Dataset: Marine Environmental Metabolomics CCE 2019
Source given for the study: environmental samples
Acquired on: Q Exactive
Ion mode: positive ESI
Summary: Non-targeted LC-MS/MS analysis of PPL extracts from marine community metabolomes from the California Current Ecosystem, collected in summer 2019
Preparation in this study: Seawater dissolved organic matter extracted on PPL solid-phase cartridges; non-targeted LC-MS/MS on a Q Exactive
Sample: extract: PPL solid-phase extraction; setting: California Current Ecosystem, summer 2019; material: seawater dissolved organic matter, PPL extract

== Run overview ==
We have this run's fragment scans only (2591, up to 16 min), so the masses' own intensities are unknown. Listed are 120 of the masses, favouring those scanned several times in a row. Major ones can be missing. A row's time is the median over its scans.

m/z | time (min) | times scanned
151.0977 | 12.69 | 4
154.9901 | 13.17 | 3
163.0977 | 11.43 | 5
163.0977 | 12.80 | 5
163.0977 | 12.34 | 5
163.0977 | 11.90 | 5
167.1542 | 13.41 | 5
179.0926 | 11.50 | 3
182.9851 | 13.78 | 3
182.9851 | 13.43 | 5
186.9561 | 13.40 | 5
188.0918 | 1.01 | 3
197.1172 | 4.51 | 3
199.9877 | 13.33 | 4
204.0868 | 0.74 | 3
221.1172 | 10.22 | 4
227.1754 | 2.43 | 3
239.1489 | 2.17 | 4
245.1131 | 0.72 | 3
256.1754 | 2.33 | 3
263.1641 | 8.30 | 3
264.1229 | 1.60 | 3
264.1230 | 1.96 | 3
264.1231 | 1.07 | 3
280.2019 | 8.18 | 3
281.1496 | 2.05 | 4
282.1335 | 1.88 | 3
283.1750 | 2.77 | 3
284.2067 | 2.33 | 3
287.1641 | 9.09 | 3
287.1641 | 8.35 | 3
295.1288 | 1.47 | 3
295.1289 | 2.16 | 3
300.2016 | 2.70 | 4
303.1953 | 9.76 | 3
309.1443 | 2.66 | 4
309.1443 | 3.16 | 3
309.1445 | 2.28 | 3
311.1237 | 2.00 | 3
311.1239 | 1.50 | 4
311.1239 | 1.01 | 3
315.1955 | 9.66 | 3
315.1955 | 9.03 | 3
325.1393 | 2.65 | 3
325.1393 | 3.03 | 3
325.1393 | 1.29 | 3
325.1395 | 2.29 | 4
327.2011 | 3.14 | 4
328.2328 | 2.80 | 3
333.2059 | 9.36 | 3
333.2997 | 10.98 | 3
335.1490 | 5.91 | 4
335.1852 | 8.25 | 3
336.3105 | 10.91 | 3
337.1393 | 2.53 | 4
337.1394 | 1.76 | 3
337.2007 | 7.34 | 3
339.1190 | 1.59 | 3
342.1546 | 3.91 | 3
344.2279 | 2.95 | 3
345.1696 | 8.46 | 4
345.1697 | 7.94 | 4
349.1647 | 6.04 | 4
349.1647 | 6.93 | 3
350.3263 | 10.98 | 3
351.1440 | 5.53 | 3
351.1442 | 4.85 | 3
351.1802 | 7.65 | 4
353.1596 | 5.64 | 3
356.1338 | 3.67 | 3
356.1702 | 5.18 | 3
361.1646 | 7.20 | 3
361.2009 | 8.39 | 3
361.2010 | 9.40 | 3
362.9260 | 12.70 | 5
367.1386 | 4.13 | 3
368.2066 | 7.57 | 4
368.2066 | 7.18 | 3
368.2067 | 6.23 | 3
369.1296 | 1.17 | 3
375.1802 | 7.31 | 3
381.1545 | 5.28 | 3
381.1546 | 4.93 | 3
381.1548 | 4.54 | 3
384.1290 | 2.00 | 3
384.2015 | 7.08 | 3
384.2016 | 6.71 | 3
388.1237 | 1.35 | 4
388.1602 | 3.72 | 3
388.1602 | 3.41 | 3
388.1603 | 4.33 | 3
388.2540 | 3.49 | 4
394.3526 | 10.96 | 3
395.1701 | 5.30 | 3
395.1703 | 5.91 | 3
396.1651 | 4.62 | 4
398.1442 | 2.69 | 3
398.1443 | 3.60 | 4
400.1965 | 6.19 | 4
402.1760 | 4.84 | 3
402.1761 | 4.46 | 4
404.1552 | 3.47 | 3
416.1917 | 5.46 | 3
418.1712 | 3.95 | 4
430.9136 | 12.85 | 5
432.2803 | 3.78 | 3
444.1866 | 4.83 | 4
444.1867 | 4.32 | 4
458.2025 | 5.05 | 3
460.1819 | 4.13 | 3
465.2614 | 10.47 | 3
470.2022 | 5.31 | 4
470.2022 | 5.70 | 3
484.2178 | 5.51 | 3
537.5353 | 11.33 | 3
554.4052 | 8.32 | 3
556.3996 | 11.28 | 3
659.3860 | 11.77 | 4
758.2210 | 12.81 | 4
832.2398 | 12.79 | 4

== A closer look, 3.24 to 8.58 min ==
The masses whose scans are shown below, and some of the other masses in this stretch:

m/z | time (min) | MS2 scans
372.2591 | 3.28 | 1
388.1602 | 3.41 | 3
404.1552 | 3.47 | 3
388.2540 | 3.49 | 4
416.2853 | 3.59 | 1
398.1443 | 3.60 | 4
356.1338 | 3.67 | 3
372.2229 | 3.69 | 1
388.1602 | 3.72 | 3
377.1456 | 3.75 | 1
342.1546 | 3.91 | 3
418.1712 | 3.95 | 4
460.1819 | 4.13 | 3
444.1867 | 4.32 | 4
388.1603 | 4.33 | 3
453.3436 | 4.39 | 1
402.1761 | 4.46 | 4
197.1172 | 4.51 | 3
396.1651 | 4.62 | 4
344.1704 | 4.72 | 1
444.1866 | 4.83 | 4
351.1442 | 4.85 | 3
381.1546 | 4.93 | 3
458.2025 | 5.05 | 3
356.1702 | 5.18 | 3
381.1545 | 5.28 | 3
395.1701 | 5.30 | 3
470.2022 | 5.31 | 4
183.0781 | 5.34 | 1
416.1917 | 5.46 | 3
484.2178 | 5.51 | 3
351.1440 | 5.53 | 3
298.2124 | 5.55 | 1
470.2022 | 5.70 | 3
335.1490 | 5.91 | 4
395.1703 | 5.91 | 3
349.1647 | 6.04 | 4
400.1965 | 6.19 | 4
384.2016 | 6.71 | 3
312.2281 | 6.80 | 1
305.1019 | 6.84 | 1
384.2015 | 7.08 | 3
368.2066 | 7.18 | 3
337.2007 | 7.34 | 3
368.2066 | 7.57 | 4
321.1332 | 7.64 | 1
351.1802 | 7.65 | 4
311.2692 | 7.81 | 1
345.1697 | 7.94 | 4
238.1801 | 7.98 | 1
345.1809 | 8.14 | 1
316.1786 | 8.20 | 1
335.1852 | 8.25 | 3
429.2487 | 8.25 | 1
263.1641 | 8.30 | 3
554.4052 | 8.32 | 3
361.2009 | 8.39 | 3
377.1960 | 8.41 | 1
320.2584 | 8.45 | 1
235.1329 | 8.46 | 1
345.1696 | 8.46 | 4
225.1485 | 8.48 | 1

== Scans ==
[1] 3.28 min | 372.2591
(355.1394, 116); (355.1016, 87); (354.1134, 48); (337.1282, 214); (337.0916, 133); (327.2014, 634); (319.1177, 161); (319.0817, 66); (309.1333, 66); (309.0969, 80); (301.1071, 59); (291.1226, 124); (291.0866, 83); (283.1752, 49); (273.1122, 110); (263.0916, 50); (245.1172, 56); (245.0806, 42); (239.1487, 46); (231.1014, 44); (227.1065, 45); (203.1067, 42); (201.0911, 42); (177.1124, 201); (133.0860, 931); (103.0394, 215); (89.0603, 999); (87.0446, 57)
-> C16H38NO8+; most likely C16H34O8 as [M+NH4]+. No structure assigned. (p = 0.93). Likely class: Organooxygen compounds.
Assigned peaks:
- 87.0446 C4H7O2+
- 89.0603 C4H9O2+
- 103.0394 C4H7O3+
- 133.0860 C6H13O3+
- 177.1124 C8H17O4+
- 203.1067 C13H15O2+
- 239.1487 C10H23O6+
- 283.1752 C12H27O7+ (loss of C4H11NO)
- 327.2014 C14H31O8+ (loss of C2H7N)
Possible structures for C16H34O8 [M+NH4]+ (probability):
- CCOCCOCCOCCOCCOCCOCCOCCO, p=20%
- other, p=80%

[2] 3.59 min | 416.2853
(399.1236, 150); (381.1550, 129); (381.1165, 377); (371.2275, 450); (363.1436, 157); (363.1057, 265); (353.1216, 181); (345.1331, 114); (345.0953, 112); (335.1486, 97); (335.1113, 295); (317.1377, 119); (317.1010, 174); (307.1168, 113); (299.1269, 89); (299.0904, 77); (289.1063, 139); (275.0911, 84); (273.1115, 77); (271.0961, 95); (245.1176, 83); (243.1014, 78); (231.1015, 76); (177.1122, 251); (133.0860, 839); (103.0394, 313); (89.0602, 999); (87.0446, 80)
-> C18H42NO9+; most likely C18H38O9 as [M+NH4]+. No structure assigned. (p = 0.93). Likely class: Organooxygen compounds.
Assigned peaks:
- 87.0446 C4H7O2+
- 89.0602 C4H9O2+
- 103.0394 C4H7O3+
- 133.0860 C6H13O3+
- 177.1122 C8H17O4+
- 371.2275 C16H35O9+ (loss of C2H7N)

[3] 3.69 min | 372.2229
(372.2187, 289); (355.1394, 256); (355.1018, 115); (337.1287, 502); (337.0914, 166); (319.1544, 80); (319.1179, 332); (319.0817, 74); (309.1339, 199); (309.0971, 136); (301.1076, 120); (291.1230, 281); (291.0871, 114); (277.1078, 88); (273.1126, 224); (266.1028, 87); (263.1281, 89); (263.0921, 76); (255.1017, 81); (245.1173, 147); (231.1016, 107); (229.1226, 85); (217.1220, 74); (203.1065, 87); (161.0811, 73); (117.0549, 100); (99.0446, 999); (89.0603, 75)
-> Composition C15H34NO9+; not identified further. A better scan would help confirm this. Some main peaks are unassigned, so the spectrum may be mixed.

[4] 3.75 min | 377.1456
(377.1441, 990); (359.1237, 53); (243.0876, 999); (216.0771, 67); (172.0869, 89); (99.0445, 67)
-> Tentative: Riboflavin (C17H20N4O6, [M+H]+), c12cc(C)c(C)cc1nc1c(=O)[nH]c(=O)nc-1n2CC(O)C(O)C(O)CO, or a close isomer. Compound class: Organoheterocyclic compounds / Pteridines and derivatives.
Assigned peaks:
- 99.0445 C5H7O2+
- 172.0869 C10H10N3+
- 216.0771 C11H10N3O2+
- 377.1441 C17H21N4O6+ precursor

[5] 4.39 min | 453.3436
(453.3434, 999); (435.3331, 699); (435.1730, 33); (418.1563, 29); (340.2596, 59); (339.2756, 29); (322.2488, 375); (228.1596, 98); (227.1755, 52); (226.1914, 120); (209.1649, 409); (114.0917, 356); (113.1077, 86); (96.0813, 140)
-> Composition C24H45N4O4+; not identified further. (p = 0.99). Likely class: Lactams.
Assigned peaks:
- 96.0813 C6H10N+
- 113.1077 C6H13N2+
- 114.0917 C6H12NO+
- 209.1649 C12H21N2O+
- 226.1914 C12H24N3O+
- 227.1755 C12H23N2O2+
- 228.1596 C12H22NO3+
- 339.2756 C18H35N4O2+
- 340.2596 C18H34N3O3+
- 435.3331 C24H43N4O3+ (loss of H2O)
- 453.3434 C24H45N4O4+ precursor

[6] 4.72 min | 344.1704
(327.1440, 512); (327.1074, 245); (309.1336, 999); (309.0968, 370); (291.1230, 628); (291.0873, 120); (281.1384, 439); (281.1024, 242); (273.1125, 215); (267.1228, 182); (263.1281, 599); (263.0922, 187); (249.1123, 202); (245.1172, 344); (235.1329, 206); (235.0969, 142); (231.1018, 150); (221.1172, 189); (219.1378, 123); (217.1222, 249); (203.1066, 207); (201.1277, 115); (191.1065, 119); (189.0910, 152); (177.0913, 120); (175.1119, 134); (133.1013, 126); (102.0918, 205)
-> Composition C16H26NO7+; not identified further. (p = 1.00).
Assigned peaks:
- 133.1013 C10H13+
- 175.1119 C12H15O+
- 177.0913 C11H13O2+
- 189.0910 C12H13O2+
- 191.1065 C12H15O2+
- 201.1277 C14H17O+
- 203.1066 C13H15O2+
- 217.1222 C14H17O2+
- 219.1378 C14H19O2+
- 221.1172 C13H17O3+
- 231.1018 C14H15O3+
- 235.0969 C13H15O4+
- 235.1329 C14H19O3+
- 245.1172 C15H17O3+
- 249.1123 C14H17O4+
- 263.0922 C14H15O5+
- 263.1281 C15H19O4+
- 267.1228 C14H19O5+ (loss of C2H7NO2)
- 273.1125 C16H17O4+
- 281.1024 C14H17O6+
- 281.1384 C15H21O5+ (loss of CH5NO2)
- 291.1230 C16H19O5+ (loss of 2 H2O + NH3)
- 309.1336 C16H21O6+ (loss of H2O + NH3)
- 327.1440 C16H23O7+ (loss of NH3)

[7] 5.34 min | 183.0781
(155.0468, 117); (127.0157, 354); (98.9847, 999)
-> Best structure, with high confidence: Triethyl phosphate, CCOP(=O)(OCC)OCC (C6H15O4P, [M+H]+). (p = 0.98). Likely class: Organic phosphoric acids and derivatives.
Assigned peaks:
- 98.9847 H4O4P+ (loss of C6H12)
- 127.0157 C2H8O4P+ (loss of C4H8)
- 155.0468 C4H12O4P+ (loss of C2H4)
Possible structures for C6H15O4P [M+H]+ (probability):
- Triethyl phosphate, CCOP(=O)(OCC)OCC, p=98%
- other, p=2%

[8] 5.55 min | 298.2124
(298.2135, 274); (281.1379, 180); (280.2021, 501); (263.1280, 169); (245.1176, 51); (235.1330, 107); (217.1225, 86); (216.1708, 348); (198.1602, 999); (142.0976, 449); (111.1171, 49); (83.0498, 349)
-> Tentative composition C15H28N3O3+. (p = 0.69).
Assigned peaks:
- 83.0498 C5H7O+
- 111.1171 C8H15+
- 142.0976 C6H12N3O+
- 198.1602 C10H20N3O+
- 216.1708 C10H22N3O2+ (loss of C5H6O)
- 280.2021 C15H26N3O2+ (loss of H2O)
- 298.2135 C15H28N3O3+ precursor

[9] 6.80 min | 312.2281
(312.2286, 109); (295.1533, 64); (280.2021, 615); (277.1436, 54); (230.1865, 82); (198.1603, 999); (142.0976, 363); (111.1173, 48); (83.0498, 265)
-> Precursor loses CH4O to 280.2021. Candidate ion formulas, none certain: C16H30N3O3+ 0.54. If right, neutral C16H29N3O3, [M+H]+. Assuming C16H30N3O3+: peaks explained: 280.2021 C15H26N3O2+, 230.1865 C11H24N3O2+, 198.1603 C10H20N3O+, 142.0976 C6H12N3O+, 111.1173 C8H15+, 83.0498 C5H7O+. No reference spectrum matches.

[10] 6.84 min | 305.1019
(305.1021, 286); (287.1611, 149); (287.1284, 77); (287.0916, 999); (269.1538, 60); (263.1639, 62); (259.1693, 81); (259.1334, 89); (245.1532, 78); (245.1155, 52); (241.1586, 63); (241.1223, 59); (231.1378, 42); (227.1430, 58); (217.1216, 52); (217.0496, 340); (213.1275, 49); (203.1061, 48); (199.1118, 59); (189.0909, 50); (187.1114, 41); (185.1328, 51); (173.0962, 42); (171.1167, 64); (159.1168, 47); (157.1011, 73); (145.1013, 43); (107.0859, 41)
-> Tentative composition C16H17O6+. (p = 0.77).
Assigned peaks:
- 107.0859 C8H11+
- 157.1011 C12H13+
- 159.1168 C12H15+
- 171.1167 C13H15+
- 173.0962 C12H13O+
- 187.1114 C13H15O+
- 189.0909 C12H13O2+
- 199.1118 C14H15O+
- 217.0496 C12H9O4+ (loss of C4H8O2)
- 287.0916 C16H15O5+ (loss of H2O)
- 305.1021 C16H17O6+ precursor

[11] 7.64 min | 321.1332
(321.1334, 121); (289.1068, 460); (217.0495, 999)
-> C17H21O6+; most likely C17H20O6 as [M+H]+. No structure assigned. (p = 0.94).
Assigned peaks:
- 217.0495 C12H9O4+
- 321.1334 C17H21O6+ precursor

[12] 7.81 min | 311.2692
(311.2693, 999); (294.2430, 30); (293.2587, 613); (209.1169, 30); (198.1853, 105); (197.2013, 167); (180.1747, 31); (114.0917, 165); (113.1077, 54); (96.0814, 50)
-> Composition C18H35N2O2+; not identified further. (p = 0.97).
Assigned peaks:
- 96.0814 C6H10N+
- 113.1077 C6H13N2+
- 114.0917 C6H12NO+
- 180.1747 C12H22N+
- 197.2013 C12H25N2+
- 198.1853 C12H24NO+
- 293.2587 C18H33N2O+ (loss of H2O)
- 294.2430 C18H32NO2+ (loss of NH3)
- 311.2693 C18H35N2O2+ precursor
Possible structures for C18H34N2O2 [M+H]+ (probability):
- 1,8-diazacycloicosane-2,9-dione, O=C1CCCCCCCCCCCNC(=O)CCCCCN1, p=43%
- other, p=57%

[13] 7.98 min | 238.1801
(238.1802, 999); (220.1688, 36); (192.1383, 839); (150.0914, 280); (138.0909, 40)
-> Composition C14H24NO2+; not identified further. (p = 0.99).
Assigned peaks:
- 138.0909 C8H12NO+
- 150.0914 C9H12NO+ (loss of C5H12O)
- 192.1383 C12H18NO+ (loss of C2H6O)
- 238.1802 C14H24NO2+ precursor

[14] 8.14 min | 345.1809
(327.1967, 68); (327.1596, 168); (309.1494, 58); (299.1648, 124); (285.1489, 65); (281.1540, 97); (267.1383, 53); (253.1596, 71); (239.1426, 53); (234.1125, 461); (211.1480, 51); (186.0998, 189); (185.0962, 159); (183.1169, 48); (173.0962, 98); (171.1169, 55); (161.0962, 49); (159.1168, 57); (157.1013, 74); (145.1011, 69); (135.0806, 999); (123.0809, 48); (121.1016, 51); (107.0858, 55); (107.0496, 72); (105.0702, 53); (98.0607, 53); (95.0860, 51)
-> Composition C19H25N2O4+; not identified further. (p = 0.97).
Assigned peaks:
- 95.0860 C7H11+
- 98.0607 C5H8NO+
- 105.0702 C8H9+
- 107.0496 C7H7O+
- 107.0858 C8H11+
- 121.1016 C9H13+
- 123.0809 C8H11O+
- 135.0806 C9H11O+
- 157.1013 C12H13+
- 159.1168 C12H15+
- 161.0962 C11H13O+
- 171.1169 C13H15+
- 173.0962 C12H13O+
- 183.1169 C14H15+
- 185.0962 C13H13O+
- 211.1480 C16H19+
- 234.1125 C13H16NO3+
- 253.1596 C18H21O+ (loss of CH4N2O3)
- 267.1383 C18H19O2+ (loss of CH6N2O2)
- 285.1489 C18H21O3+ (loss of CH4N2O)

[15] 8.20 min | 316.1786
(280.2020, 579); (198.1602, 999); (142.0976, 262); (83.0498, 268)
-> Precursor loses HCl to 280.2020. By mass alone: 142.0976 C6H12N3O+, 83.0498 C5H7O+. Candidate ion formulas, none certain: C15H27ClN3O2+ 0.10. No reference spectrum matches.

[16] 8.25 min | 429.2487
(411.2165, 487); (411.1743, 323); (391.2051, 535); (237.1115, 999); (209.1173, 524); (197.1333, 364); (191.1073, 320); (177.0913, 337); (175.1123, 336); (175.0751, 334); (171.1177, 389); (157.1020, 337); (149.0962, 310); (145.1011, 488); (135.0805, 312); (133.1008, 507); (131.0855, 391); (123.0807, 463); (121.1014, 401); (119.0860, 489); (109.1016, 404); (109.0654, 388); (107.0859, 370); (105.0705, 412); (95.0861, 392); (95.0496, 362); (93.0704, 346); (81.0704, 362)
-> C22H37O8+; most likely C22H36O8 as [M+H]+. No structure assigned. A better scan would help confirm this. (p = 0.84).
Assigned peaks:
- 81.0704 C6H9+
- 93.0704 C7H9+
- 95.0496 C6H7O+
- 95.0861 C7H11+
- 105.0705 C8H9+
- 107.0859 C8H11+
- 109.0654 C7H9O+
- 109.1016 C8H13+
- 119.0860 C9H11+
- 121.1014 C9H13+
- 123.0807 C8H11O+
- 131.0855 C10H11+
- 133.1008 C10H13+
- 135.0805 C9H11O+
- 149.0962 C10H13O+
- 157.1020 C12H13+
- 171.1177 C13H15+
- 175.0751 C11H11O2+
- 175.1123 C12H15O+
- 177.0913 C11H13O2+
- 191.1073 C12H15O2+
- 197.1333 C15H17+
- 209.1173 C12H17O3+

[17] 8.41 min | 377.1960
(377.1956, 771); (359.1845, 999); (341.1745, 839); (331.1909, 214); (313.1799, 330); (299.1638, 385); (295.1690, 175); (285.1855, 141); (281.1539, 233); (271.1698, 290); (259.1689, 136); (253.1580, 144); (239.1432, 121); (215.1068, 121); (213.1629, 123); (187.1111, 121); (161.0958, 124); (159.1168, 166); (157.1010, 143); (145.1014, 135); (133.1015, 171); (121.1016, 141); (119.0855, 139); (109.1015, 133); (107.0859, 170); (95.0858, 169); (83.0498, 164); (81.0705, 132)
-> C21H29O6+; most likely C21H28O6 as [M+H]+. No structure assigned. (p = 0.90). Likely class: Prenol lipids.
Assigned peaks:
- 81.0705 C6H9+
- 83.0498 C5H7O+
- 95.0858 C7H11+
- 107.0859 C8H11+
- 109.1015 C8H13+
- 119.0855 C9H11+
- 121.1016 C9H13+
- 133.1015 C10H13+
- 157.1010 C12H13+
- 159.1168 C12H15+
- 161.0958 C11H13O+
- 215.1068 C14H15O2+
- 239.1432 C17H19O+
- 271.1698 C18H23O2+
- 281.1539 C19H21O2+
- 285.1855 C19H25O2+ (loss of C2H4O4)
- 313.1799 C20H25O3+ (loss of CH2O2 + H2O)
- 331.1909 C20H27O4+ (loss of CH2O2)
- 377.1956 C21H29O6+ precursor

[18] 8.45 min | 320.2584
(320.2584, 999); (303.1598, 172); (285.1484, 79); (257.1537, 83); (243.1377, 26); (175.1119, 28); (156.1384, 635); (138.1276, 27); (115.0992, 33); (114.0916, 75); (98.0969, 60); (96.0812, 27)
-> C20H34NO2+; most likely C20H33NO2 as [M+H]+. No structure assigned. (p = 0.87).
Assigned peaks:
- 96.0812 C6H10N+
- 98.0969 C6H12N+
- 114.0916 C6H12NO+
- 138.1276 C9H16N+
- 156.1384 C9H18NO+
- 175.1119 C12H15O+
- 320.2584 C20H34NO2+ precursor

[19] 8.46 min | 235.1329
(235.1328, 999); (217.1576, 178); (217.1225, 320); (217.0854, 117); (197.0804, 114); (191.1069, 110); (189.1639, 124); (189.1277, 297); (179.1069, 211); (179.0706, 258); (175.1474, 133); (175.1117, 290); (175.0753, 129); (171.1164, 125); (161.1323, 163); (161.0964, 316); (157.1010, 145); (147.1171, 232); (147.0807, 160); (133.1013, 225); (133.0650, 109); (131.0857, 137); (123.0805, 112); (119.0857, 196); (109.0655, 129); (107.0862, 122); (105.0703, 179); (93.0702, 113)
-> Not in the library, but it fragments like Eremofortin B (C=C(C)C1CC2(C)C(=CC1=O)C1OC1C(O)C2C) offset by -14.0157 = -CH2. 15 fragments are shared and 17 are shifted. That gives C14H18O3 ([M+H]+). The link is tentative.
Assigned peaks:
- 93.0702 C7H9+
- 105.0703 C8H9+
- 107.0862 C8H11+
- 109.0655 C7H9O+
- 119.0857 C9H11+
- 123.0805 C8H11O+
- 131.0857 C10H11+
- 133.0650 C9H9O+
- 133.1013 C10H13+
- 147.0807 C10H11O+ (loss of C4H8O2)
- 147.1171 C11H15+ (loss of C3H4O3)
- 157.1010 C12H13+ (loss of C2H6O3)
- 161.0964 C11H13O+ (loss of C3H6O2)
- 161.1323 C12H17+ (loss of C2H2O3)
- 175.0753 C11H11O2+ (loss of C3H8O)
- 175.1117 C12H15O+ (loss of C2H4O2)
- 179.0706 C10H11O3+ (loss of C4H8)
- 179.1069 C11H15O2+ (loss of C3H4O)
- 189.1277 C13H17O+ (loss of CH2O2)
- 191.1069 C12H15O2+ (loss of C2H4O)
- 217.1225 C14H17O2+ (loss of H2O)
- 235.1328 C14H19O3+ precursor

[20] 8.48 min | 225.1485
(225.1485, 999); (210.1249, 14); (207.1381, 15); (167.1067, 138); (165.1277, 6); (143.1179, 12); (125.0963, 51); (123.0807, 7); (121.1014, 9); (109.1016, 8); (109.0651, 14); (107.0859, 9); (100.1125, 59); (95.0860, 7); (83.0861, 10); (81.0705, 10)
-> C13H21O3+; most likely C13H20O3 as [M+H]+. No structure assigned. (p = 0.83).
Assigned peaks:
- 81.0705 C6H9+
- 83.0861 C6H11+
- 95.0860 C7H11+
- 107.0859 C8H11+
- 109.0651 C7H9O+
- 109.1016 C8H13+
- 121.1014 C9H13+
- 123.0807 C8H11O+
- 125.0963 C8H13O+
- 165.1277 C11H17O+ (loss of C2H4O2)
- 167.1067 C10H15O2+ (loss of C3H6O)
- 207.1381 C13H19O2+ (loss of H2O)
- 210.1249 C12H18O3+•
- 225.1485 C13H21O3+ precursor

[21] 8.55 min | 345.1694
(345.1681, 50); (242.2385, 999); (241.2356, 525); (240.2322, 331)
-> Composition C20H25O5+; not identified further. A better scan would help confirm this. Some main peaks are unassigned, so the spectrum may be mixed.

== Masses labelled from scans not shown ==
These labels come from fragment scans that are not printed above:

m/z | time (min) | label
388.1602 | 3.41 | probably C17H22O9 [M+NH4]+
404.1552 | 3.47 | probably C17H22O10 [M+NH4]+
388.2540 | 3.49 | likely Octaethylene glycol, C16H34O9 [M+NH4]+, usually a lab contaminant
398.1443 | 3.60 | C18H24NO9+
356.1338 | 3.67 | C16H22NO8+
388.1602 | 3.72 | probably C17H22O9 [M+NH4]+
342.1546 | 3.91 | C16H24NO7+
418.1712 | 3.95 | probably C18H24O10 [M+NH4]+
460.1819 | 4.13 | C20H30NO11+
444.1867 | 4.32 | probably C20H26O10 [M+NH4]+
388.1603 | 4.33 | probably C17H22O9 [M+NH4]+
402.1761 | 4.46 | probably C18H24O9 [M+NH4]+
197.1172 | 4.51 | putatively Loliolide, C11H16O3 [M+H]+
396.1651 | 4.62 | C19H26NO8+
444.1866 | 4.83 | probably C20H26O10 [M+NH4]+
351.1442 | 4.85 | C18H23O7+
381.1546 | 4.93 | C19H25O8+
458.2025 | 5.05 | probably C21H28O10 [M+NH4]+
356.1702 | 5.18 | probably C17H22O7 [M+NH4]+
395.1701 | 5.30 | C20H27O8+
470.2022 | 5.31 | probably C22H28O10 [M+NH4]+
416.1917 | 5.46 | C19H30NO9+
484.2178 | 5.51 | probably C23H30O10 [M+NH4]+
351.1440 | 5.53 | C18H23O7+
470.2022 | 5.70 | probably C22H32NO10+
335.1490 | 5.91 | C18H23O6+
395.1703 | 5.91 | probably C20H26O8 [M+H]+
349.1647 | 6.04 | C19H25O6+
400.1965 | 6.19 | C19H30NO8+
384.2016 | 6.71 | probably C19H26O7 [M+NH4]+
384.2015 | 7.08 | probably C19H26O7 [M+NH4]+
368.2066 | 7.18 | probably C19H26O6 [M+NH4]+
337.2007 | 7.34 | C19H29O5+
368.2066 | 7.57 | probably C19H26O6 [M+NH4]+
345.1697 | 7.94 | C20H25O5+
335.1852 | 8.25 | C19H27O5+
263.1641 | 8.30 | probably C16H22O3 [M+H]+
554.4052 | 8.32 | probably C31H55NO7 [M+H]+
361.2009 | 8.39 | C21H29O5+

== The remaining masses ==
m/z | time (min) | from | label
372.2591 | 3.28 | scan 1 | probably C16H34O8 [M+NH4]+
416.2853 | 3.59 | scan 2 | probably C18H38O9 [M+NH4]+
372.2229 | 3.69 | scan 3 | probably C15H34NO9+ (the spectrum may be mixed)
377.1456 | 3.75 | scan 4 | tentatively Riboflavin or an isomer, C17H20N4O6 [M+H]+
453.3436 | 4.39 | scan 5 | C24H45N4O4+
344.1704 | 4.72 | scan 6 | C16H26NO7+
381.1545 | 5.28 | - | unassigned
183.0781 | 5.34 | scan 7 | Triethyl phosphate, C6H15O4P [M+H]+, usually a lab contaminant
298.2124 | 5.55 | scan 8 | tentatively C15H28N3O3+
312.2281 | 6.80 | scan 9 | unassigned
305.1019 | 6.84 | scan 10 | tentatively C16H17O6+
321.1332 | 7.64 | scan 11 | probably C17H20O6 [M+H]+
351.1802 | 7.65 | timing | probably [M+H]+ of the molecule that gives 368.2066 (C19H26O6)
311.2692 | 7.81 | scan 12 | C18H35N2O2+
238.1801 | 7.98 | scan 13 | C14H24NO2+
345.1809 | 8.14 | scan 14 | C19H25N2O4+
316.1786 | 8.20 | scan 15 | unassigned
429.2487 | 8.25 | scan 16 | probably C22H36O8 [M+H]+
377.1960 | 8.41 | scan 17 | probably C21H28O6 [M+H]+
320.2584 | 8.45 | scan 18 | probably C20H33NO2 [M+H]+
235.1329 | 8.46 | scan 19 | probably C14H18O3 [M+H]+
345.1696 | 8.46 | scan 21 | probably C20H25O5+ (the spectrum may be mixed)
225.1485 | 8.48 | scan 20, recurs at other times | probably C13H20O3 [M+H]+ (perhaps background, or a peak's tail)

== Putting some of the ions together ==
- At 7.57 min, 2 masses probably come from one molecule, C19H26O6: 368.2066 [M+NH4]+ and 351.1802 [M+H]+.